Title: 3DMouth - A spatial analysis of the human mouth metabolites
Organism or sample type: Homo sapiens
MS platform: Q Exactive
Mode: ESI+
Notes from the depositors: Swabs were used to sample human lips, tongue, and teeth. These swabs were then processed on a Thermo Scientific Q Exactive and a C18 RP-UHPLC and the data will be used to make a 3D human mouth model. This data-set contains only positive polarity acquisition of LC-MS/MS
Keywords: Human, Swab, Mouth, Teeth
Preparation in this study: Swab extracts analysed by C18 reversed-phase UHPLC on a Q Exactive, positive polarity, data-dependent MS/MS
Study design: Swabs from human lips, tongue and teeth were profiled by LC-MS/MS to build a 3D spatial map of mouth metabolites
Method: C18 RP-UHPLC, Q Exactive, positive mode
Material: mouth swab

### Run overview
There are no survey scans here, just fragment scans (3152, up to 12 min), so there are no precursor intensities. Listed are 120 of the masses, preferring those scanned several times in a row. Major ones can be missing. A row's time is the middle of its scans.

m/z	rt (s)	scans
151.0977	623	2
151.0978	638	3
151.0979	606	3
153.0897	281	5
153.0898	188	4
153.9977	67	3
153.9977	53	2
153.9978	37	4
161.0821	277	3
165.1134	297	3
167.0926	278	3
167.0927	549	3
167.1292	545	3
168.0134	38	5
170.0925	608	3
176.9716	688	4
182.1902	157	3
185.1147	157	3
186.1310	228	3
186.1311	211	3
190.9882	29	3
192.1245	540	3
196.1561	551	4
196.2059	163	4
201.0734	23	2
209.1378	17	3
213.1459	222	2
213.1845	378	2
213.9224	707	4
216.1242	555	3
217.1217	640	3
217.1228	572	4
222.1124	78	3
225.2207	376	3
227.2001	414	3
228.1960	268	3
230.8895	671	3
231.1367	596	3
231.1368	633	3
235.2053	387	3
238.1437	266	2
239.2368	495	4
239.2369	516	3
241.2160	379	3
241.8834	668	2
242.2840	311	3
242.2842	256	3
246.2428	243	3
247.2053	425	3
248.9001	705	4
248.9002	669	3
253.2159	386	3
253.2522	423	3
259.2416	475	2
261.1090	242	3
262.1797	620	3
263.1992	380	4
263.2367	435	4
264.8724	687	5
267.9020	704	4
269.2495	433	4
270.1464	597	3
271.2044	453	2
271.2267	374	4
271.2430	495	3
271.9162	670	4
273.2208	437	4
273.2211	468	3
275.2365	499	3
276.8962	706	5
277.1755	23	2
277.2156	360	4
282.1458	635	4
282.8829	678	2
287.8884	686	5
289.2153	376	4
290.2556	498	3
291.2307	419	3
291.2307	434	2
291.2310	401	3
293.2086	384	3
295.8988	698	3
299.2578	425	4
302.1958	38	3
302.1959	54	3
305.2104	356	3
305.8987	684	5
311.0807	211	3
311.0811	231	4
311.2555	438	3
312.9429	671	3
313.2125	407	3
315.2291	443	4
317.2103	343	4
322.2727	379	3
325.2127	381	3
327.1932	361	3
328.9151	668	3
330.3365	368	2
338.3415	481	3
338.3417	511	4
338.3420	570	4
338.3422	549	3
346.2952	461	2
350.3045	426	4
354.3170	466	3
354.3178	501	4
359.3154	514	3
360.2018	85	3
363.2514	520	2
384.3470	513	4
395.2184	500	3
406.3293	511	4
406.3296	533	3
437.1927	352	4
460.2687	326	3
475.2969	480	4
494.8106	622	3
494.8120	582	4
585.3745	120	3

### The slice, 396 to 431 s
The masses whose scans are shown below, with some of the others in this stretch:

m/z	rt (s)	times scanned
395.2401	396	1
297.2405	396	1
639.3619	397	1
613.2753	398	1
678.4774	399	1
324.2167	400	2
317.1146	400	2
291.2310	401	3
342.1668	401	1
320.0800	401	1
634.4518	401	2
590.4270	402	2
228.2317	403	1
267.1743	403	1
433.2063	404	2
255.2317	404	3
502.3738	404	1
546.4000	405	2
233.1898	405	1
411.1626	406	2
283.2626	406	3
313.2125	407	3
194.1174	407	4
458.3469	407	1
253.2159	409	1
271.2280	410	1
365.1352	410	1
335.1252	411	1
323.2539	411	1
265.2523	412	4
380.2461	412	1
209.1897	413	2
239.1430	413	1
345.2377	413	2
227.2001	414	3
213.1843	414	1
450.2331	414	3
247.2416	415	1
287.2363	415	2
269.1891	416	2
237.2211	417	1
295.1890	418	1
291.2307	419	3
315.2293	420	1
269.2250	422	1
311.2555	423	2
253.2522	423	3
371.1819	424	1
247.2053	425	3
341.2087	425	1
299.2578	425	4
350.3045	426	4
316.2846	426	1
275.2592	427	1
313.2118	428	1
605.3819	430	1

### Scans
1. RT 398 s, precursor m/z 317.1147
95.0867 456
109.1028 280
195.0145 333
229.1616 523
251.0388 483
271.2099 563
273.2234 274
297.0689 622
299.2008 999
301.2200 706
No formula scored well. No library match.

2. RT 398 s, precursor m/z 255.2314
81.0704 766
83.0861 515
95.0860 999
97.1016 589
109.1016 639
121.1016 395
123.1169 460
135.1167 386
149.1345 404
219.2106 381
Mass differences fit 2 H2O to 219.2106. Ranked ion formulas (unconfirmed): C16H31O2+, score 0.88. Assuming C16H31O2+: fragments: 219.2106 C16H27+, 135.1167 C10H15+, 123.1169 C9H15+, 121.1016 C9H13+, 109.1016 C8H13+, 97.1016 C7H13+, 95.0860 C7H11+, 83.0861 C6H11+, 81.0704 C6H9+. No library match.

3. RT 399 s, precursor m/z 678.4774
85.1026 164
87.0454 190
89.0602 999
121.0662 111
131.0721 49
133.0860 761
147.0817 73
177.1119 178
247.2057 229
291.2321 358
Tentatively CCCCCCCCCc1ccc(OCCOCCOCCOCCOCCOCCOCCOCCOCCOCCO)cc1 or a related isomer (C35H64O11, [M+NH4]+). Estimated probability 0.52.
Ranked candidates for C35H64O11 [M+NH4]+:
18% CCCCCCCCCc1ccc(OCCOCCOCCOCCOCCOCCOCCOCCOCCOCCO)cc1
14% CCCCCCC(C)(C)c1ccc(OCCOCCOCCOCCOCCOCCOCCOCCOCCOCCO)cc1
6% CC(C)CC(C)CC(C)c1ccc(OCCOCCOCCOCCOCCOCCOCCOCCOCCOCCO)cc1
62% something else
Annotated peaks:
m/z 87.0454 C4H7O2+
m/z 89.0602 C4H9O2+
m/z 121.0662 C8H9O+
m/z 133.0860 C6H13O3+
m/z 147.0817 C10H11O+
m/z 177.1119 C8H17O4+
m/z 247.2057 C17H27O+
m/z 291.2321 C19H31O2+

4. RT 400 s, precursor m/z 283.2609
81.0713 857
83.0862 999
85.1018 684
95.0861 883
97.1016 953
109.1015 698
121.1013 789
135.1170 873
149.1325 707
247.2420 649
Mass differences fit 2 H2O to 247.2420. Low-mass fragments fit 83.0862 C6H11+. No formula scored well. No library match.

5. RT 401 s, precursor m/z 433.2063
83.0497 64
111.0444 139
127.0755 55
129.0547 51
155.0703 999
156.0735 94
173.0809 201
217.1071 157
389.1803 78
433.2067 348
[M+H]+ of C20H32O10; best candidate, uncertain: 1,4,7,14,17,20-hexaoxacyclohexacosane-8,13,21,26-tetrone, O=C1CCCCC(=O)OCCOCCOC(=O)CCCCC(=O)OCCOCCO1. Estimated probability 0.67.
Ranked candidates for C20H32O10 [M+H]+:
67% 1,4,7,14,17,20-hexaoxacyclohexacosane-8,13,21,26-tetrone, O=C1CCCCC(=O)OCCOCCOC(=O)CCCCC(=O)OCCOCCO1
33% something else
Annotated peaks:
m/z 83.0497 C5H7O+
m/z 111.0444 C6H7O2+
m/z 127.0755 C7H11O2+
m/z 129.0547 C6H9O3+
m/z 155.0703 C8H11O3+
m/z 173.0809 C8H13O4+
m/z 217.1071 C10H17O5+
m/z 433.2067 C20H33O10+ precursor

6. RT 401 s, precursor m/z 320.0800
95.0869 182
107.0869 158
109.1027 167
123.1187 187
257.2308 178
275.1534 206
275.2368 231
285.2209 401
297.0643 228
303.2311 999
No formula scored well. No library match.

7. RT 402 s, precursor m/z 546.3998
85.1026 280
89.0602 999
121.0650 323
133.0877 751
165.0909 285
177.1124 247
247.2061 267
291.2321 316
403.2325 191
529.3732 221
Tentatively CCCCCCCCCc1ccc(OCCOCCOCCOCCOCCOCCOCCO)cc1 or a related isomer (C29H52O8, [M+NH4]+). Estimated probability 0.52.
Ranked candidates for C29H52O8 [M+NH4]+:
22% CCCCCCCCCc1ccc(OCCOCCOCCOCCOCCOCCOCCO)cc1
18% CCCCCCC(C)(C)c1ccc(OCCOCCOCCOCCOCCOCCOCCO)cc1
60% something else
Annotated peaks:
m/z 121.0650 C8H9O+
m/z 165.0909 C10H13O2+
m/z 247.2061 C17H27O+
m/z 291.2321 C19H31O2+

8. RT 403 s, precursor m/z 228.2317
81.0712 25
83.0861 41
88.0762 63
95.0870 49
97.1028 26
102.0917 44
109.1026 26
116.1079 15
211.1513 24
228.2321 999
C14H30NO+; most likely C14H29NO as [M+H]+. No structure assigned. Estimated probability 0.91.
Ranked candidates for C14H29NO [M+H]+:
21% Tetradecanamide, CCCCCCCCCCCCCC(N)=O
79% something else
Annotated peaks:
m/z 81.0712 C6H9+
m/z 83.0861 C6H11+
m/z 88.0762 C4H10NO+
m/z 102.0917 C5H12NO+
m/z 109.1026 C8H13+
m/z 116.1079 C6H14NO+
m/z 228.2321 C14H30NO+ precursor

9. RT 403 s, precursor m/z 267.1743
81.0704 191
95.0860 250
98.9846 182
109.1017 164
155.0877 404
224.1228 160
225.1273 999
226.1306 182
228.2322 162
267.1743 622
Low-mass fragments fit 109.1017 C8H13+, 95.0860 C7H11+, 81.0704 C6H9+. No formula scored well. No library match.

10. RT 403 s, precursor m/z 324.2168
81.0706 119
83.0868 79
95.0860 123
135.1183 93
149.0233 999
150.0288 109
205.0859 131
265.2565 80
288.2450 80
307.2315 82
Tentatively Dipentyl phthalate, CCCCCOC(=O)c1ccccc1C(=O)OCCCCC or a related isomer (C18H26O4, [M+NH4]+). A better scan would help confirm this. Estimated probability 0.52.
Annotated peaks:
m/z 81.0706 C6H9+
m/z 83.0868 C6H11+
m/z 95.0860 C7H11+
m/z 135.1183 C10H15+
m/z 149.0233 C8H5O3+

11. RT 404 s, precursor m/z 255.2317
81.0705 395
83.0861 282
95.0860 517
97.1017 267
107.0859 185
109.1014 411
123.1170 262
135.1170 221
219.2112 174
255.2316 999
The ion is C16H31O2+. Estimated probability 1.00.
Annotated peaks:
m/z 81.0705 C6H9+
m/z 83.0861 C6H11+
m/z 95.0860 C7H11+
m/z 97.1017 C7H13+
m/z 107.0859 C8H11+
m/z 109.1014 C8H13+
m/z 123.1170 C9H15+
m/z 135.1170 C10H15+
m/z 219.2112 C16H27+
m/z 255.2316 C16H31O2+ precursor

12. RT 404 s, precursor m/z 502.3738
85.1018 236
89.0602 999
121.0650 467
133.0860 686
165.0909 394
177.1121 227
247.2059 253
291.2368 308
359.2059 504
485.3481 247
C27H52NO7+; most likely C27H48O7 as [M+NH4]+. No structure assigned. Estimated probability 0.98.
Ranked candidates for C27H48O7 [M+NH4]+:
21% CCCCCCC(C)(C)c1ccc(OCCOCCOCCOCCOCCOCCO)cc1
14% CCCCCCCCCc1ccc(OCCOCCOCCOCCOCCOCCO)cc1
65% something else
Annotated peaks:
m/z 85.1018 C6H13+
m/z 121.0650 C8H9O+
m/z 165.0909 C10H13O2+
m/z 247.2059 C17H27O+
m/z 485.3481 C27H49O7+

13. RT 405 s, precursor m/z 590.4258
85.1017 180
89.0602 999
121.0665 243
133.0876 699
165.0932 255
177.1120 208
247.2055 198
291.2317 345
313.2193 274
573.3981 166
The ion is C31H60NO9+. A better scan would help confirm this.

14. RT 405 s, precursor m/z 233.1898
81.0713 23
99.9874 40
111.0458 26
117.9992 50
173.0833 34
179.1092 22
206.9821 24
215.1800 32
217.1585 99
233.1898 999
Best ion formula, uncertain: C16H25O+. A better scan would help confirm this.

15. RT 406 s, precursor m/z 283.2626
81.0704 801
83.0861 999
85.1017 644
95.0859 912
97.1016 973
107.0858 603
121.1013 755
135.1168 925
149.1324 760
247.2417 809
The ion is C18H35O2+. Estimated probability 1.00.
Annotated peaks:
m/z 81.0704 C6H9+
m/z 83.0861 C6H11+
m/z 85.1017 C6H13+
m/z 95.0859 C7H11+
m/z 97.1016 C7H13+
m/z 107.0858 C8H11+
m/z 121.1013 C9H13+
m/z 135.1168 C10H15+
m/z 149.1324 C11H17+

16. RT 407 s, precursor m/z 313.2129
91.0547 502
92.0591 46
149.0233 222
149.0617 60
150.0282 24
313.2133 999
The ion is C19H30NaO2+. This ion alone may not settle the call. Estimated probability 0.96.
Annotated peaks:
m/z 91.0547 C7H7+
m/z 313.2133 C19H30NaO2+ precursor

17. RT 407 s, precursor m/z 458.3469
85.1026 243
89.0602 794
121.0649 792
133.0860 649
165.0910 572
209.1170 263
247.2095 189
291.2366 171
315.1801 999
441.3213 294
The ion is C25H48NO6+. Estimated probability 1.00. Likely class: Benzene and substituted derivatives.
Annotated peaks:
m/z 121.0649 C8H9O+
m/z 165.0910 C10H13O2+
m/z 441.3213 C25H45O6+

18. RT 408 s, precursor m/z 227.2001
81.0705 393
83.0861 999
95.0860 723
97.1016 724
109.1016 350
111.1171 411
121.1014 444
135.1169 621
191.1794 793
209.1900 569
C14H27O2+; most likely C14H26O2 as [M+H]+. No structure assigned. Estimated probability 0.96.
Ranked candidates:
23% delta-Tetradecalactone, CCCCCCCCCC1CCCC(=O)O1 as [M+H]+
7% gamma-Tetradecalactone, CCCCCCCCCCC1CCC(=O)O1 as [M+H]+
6% hydroxytetradecanoate, CCCCCCCCCCCC(O)CC(=O)O as [M+H-H2O]+
64% something else
Annotated peaks:
m/z 81.0705 C6H9+
m/z 83.0861 C6H11+
m/z 95.0860 C7H11+
m/z 97.1016 C7H13+
m/z 109.1016 C8H13+
m/z 111.1171 C8H15+
m/z 121.1014 C9H13+
m/z 191.1794 C14H23+
m/z 209.1900 C14H25O+

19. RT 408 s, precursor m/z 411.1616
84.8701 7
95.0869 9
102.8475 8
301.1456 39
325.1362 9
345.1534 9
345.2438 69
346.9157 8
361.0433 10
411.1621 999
Best ion formula, uncertain: C18H28NaO9+. This ion alone may not settle the call.

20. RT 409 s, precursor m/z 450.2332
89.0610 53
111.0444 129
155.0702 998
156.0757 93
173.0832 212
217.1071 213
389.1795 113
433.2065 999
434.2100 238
The ion is C20H36NO10+.

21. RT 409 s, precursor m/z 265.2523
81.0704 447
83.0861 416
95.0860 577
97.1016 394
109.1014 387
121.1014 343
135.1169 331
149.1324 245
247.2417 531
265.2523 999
The ion is C18H33O+. Estimated probability 1.00.
Annotated peaks:
m/z 81.0704 C6H9+
m/z 83.0861 C6H11+
m/z 95.0860 C7H11+
m/z 97.1016 C7H13+
m/z 109.1014 C8H13+
m/z 121.1014 C9H13+
m/z 135.1169 C10H15+
m/z 149.1324 C11H17+
m/z 265.2523 C18H33O+ precursor

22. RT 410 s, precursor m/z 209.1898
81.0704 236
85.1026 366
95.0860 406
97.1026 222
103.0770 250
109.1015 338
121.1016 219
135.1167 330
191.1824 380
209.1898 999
Appears at about the same time as scan 18, and the two masses fit one molecule, C14H26O2, as [M+H]+ there and [M+H-H2O]+ here. That would make the ion C14H25O+.

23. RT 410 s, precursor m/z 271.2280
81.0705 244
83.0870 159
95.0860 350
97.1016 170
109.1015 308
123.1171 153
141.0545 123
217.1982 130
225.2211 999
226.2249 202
Best ion formula, uncertain: C16H31O3+. This ion alone may not settle the call.

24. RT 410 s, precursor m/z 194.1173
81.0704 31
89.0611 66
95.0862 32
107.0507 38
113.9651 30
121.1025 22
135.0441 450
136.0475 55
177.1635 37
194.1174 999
The ion is C11H16NO2+. Estimated probability 0.99.
Annotated peaks:
m/z 81.0704 C6H9+
m/z 95.0862 C7H11+
m/z 121.1025 C9H13+
m/z 135.0441 C8H7O2+
m/z 194.1174 C11H16NO2+ precursor

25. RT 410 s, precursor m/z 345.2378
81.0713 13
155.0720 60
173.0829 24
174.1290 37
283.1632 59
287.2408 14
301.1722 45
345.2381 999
Low-mass fragments fit 174.1290 C12H16N+. No formula scored well. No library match.

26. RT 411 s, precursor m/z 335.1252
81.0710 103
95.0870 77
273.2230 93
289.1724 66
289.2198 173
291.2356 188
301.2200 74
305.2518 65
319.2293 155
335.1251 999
Best ion formula, uncertain: C19H20NaO4+. This ion alone may not settle the call.

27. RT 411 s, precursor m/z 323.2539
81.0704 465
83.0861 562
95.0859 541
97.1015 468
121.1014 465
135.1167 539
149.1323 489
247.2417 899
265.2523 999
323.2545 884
Low-mass fragments fit 121.1014 C9H13+, 97.1015 C7H13+, 95.0859 C7H11+, 83.0861 C6H11+, 81.0704 C6H9+. No formula scored well. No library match.

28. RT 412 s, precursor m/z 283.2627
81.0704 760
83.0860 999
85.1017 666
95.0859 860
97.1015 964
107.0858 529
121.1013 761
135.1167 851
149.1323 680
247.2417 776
The ion is C18H35O2+. Estimated probability 1.00.
Annotated peaks:
m/z 81.0704 C6H9+
m/z 83.0860 C6H11+
m/z 85.1017 C6H13+
m/z 95.0859 C7H11+
m/z 97.1015 C7H13+
m/z 107.0858 C8H11+
m/z 121.1013 C9H13+
m/z 135.1167 C10H15+
m/z 149.1323 C11H17+

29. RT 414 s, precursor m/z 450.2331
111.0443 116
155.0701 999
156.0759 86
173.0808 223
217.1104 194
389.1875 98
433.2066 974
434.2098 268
[M+NH4]+ of C20H32O10, probably 1,4,7,14,17,20-hexaoxacyclohexacosane-8,13,21,26-tetrone, O=C1CCCCC(=O)OCCOCCOC(=O)CCCCC(=O)OCCOCCO1. Estimated probability 0.74.
Ranked candidates for C20H32O10 [M+NH4]+:
74% 1,4,7,14,17,20-hexaoxacyclohexacosane-8,13,21,26-tetrone, O=C1CCCCC(=O)OCCOCCOC(=O)CCCCC(=O)OCCOCCO1
26% something else
Annotated peaks:
m/z 111.0443 C6H7O2+
m/z 155.0701 C8H11O3+
m/z 173.0808 C8H13O4+
m/z 217.1104 C13H15NO2+•

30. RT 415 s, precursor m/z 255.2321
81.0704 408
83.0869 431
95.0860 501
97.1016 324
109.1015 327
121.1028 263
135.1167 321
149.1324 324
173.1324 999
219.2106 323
The ion is C16H31O2+. A better scan would help confirm this.

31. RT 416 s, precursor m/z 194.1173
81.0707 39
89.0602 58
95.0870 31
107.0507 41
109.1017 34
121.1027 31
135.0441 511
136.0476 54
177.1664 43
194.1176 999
The ion is C11H16NO2+. A better scan would help confirm this. Estimated probability 0.98.
Annotated peaks:
m/z 81.0707 C6H9+
m/z 109.1017 C8H13+
m/z 121.1027 C9H13+
m/z 135.0441 C8H7O2+
m/z 194.1176 C11H16NO2+ precursor

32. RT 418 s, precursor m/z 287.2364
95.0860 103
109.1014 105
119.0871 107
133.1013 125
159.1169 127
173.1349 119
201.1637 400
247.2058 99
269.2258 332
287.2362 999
Low-mass fragments fit 159.1169 C12H15+, 133.1013 C10H13+, 109.1014 C8H13+, 95.0860 C7H11+. No formula scored well. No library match.

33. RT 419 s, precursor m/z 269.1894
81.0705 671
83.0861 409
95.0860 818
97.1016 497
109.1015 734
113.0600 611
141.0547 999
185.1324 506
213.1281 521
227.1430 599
Mass differences fit C3H6 to 227.1430, C4H8 to 213.1281. Low-mass fragments fit 109.1015 C8H13+, 97.1016 C7H13+, 95.0860 C7H11+, 83.0861 C6H11+, 81.0705 C6H9+. No formula scored well. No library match.

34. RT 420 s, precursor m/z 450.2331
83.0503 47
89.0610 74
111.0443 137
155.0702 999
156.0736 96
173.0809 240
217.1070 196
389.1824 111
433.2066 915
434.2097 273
[M+NH4]+ of C20H32O10, probably 1,4,7,14,17,20-hexaoxacyclohexacosane-8,13,21,26-tetrone, O=C1CCCCC(=O)OCCOCCOC(=O)CCCCC(=O)OCCOCCO1. Estimated probability 0.74. Likely class: Carboxylic acids and derivatives.
Ranked candidates for C20H32O10 [M+NH4]+:
74% 1,4,7,14,17,20-hexaoxacyclohexacosane-8,13,21,26-tetrone, O=C1CCCCC(=O)OCCOCCOC(=O)CCCCC(=O)OCCOCCO1
26% something else
Annotated peaks:
m/z 83.0503 C5H7O+
m/z 89.0610 C4H9O2+
m/z 111.0443 C6H7O2+
m/z 155.0702 C8H11O3+
m/z 173.0809 C8H13O4+
m/z 217.1070 C10H17O5+
m/z 389.1824 C18H29O9+

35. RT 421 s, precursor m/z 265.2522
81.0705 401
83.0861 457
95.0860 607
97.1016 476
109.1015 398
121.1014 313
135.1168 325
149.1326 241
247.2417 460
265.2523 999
The ion is C18H33O+. Estimated probability 1.00. Likely class: Fatty Acyls.
Annotated peaks:
m/z 81.0705 C6H9+
m/z 83.0861 C6H11+
m/z 95.0860 C7H11+
m/z 97.1016 C7H13+
m/z 109.1015 C8H13+
m/z 121.1014 C9H13+
m/z 135.1168 C10H15+
m/z 149.1326 C11H17+
m/z 265.2523 C18H33O+ precursor

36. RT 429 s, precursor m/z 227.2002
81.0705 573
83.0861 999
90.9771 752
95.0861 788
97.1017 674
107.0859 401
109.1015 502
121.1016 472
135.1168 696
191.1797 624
C14H27O2+; most likely C14H26O2 as [M+H]+. No structure assigned. Estimated probability 0.92.
Annotated peaks:
m/z 81.0705 C6H9+
m/z 83.0861 C6H11+
m/z 95.0861 C7H11+
m/z 97.1017 C7H13+
m/z 107.0859 C8H11+
m/z 109.1015 C8H13+
m/z 121.1016 C9H13+
m/z 191.1797 C14H23+

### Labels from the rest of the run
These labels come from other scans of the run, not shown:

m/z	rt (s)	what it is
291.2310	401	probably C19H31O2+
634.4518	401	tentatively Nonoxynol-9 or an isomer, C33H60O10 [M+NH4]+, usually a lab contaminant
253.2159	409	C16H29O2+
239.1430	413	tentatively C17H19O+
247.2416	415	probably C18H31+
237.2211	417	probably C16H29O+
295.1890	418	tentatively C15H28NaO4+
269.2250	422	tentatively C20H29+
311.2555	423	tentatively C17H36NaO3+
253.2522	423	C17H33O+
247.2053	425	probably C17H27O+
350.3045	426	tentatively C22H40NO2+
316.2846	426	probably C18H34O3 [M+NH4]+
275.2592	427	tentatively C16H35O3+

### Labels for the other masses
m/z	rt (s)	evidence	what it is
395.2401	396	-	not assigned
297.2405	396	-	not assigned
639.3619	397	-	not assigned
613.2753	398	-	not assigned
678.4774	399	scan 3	tentatively CCCCCCCCCc1ccc(OCCOCCOCCOCCOCCOCCOCCOCCOCCOCCO)cc1 or an isomer, C35H64O11 [M+NH4]+, usually a lab contaminant
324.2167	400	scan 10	tentatively Dipentyl phthalate or an isomer, C18H26O4 [M+NH4]+, usually a lab contaminant
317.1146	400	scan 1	not assigned
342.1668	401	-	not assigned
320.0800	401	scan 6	not assigned
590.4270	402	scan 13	probably C31H60NO9+, in a PEG-type series, so probably a contaminant
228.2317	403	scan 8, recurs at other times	probably C14H29NO [M+H]+ (perhaps background, or a peak's tail)
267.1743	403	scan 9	not assigned
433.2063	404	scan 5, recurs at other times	tentatively 1,4,7,14,17,20-hexaoxacyclohexacosane-8,13,21,26-tetrone, C20H32O10 [M+H]+, usually a lab contaminant (perhaps background, or a peak's tail)
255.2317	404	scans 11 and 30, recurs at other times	C16H31O2+ (perhaps background, or a peak's tail)
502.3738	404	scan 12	probably C27H48O7 [M+NH4]+, in a PEG-type series, so probably a contaminant
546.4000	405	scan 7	tentatively CCCCCCCCCc1ccc(OCCOCCOCCOCCOCCOCCOCCO)cc1 or an isomer, C29H52O8 [M+NH4]+, usually a lab contaminant
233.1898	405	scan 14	tentatively C16H25O+
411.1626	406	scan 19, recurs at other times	tentatively C18H28NaO9+ (perhaps background, or a peak's tail)
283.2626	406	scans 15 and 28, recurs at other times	C18H35O2+ (perhaps background, or a peak's tail)
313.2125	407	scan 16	probably C19H30NaO2+
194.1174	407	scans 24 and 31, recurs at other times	C11H16NO2+ (perhaps background, or a peak's tail)
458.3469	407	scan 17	C25H48NO6+, in a PEG-type series, so probably a contaminant
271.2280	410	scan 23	tentatively C16H31O3+
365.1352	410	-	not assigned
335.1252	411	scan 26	tentatively C19H20NaO4+
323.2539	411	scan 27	not assigned
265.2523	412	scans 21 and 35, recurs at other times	C18H33O+ (perhaps background, or a peak's tail)
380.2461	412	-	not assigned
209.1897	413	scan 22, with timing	probably [M+H-H2O]+ of the molecule that gives 227.2001 (C14H26O2)
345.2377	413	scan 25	not assigned
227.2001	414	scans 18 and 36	probably C14H26O2 [M+H]+
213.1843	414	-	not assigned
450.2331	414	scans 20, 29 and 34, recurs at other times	likely 1,4,7,14,17,20-hexaoxacyclohexacosane-8,13,21,26-tetrone, C20H32O10 [M+NH4]+, usually a lab contaminant (perhaps background, or a peak's tail)
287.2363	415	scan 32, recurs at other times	not assigned (perhaps background, or a peak's tail)
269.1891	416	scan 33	not assigned
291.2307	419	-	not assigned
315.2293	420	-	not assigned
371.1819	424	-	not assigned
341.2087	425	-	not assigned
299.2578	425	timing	probably [M+H]+ of the molecule that gives 316.2846 (C18H34O3)
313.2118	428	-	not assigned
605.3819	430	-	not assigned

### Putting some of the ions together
- At 414 s, 2 masses probably come from one molecule, C14H26O2: 227.2001 [M+H]+ and 209.1897 [M+H-H2O]+.
- At 426 s, 2 masses probably come from one molecule, C18H34O3: 316.2846 [M+NH4]+ and 299.2578 [M+H]+.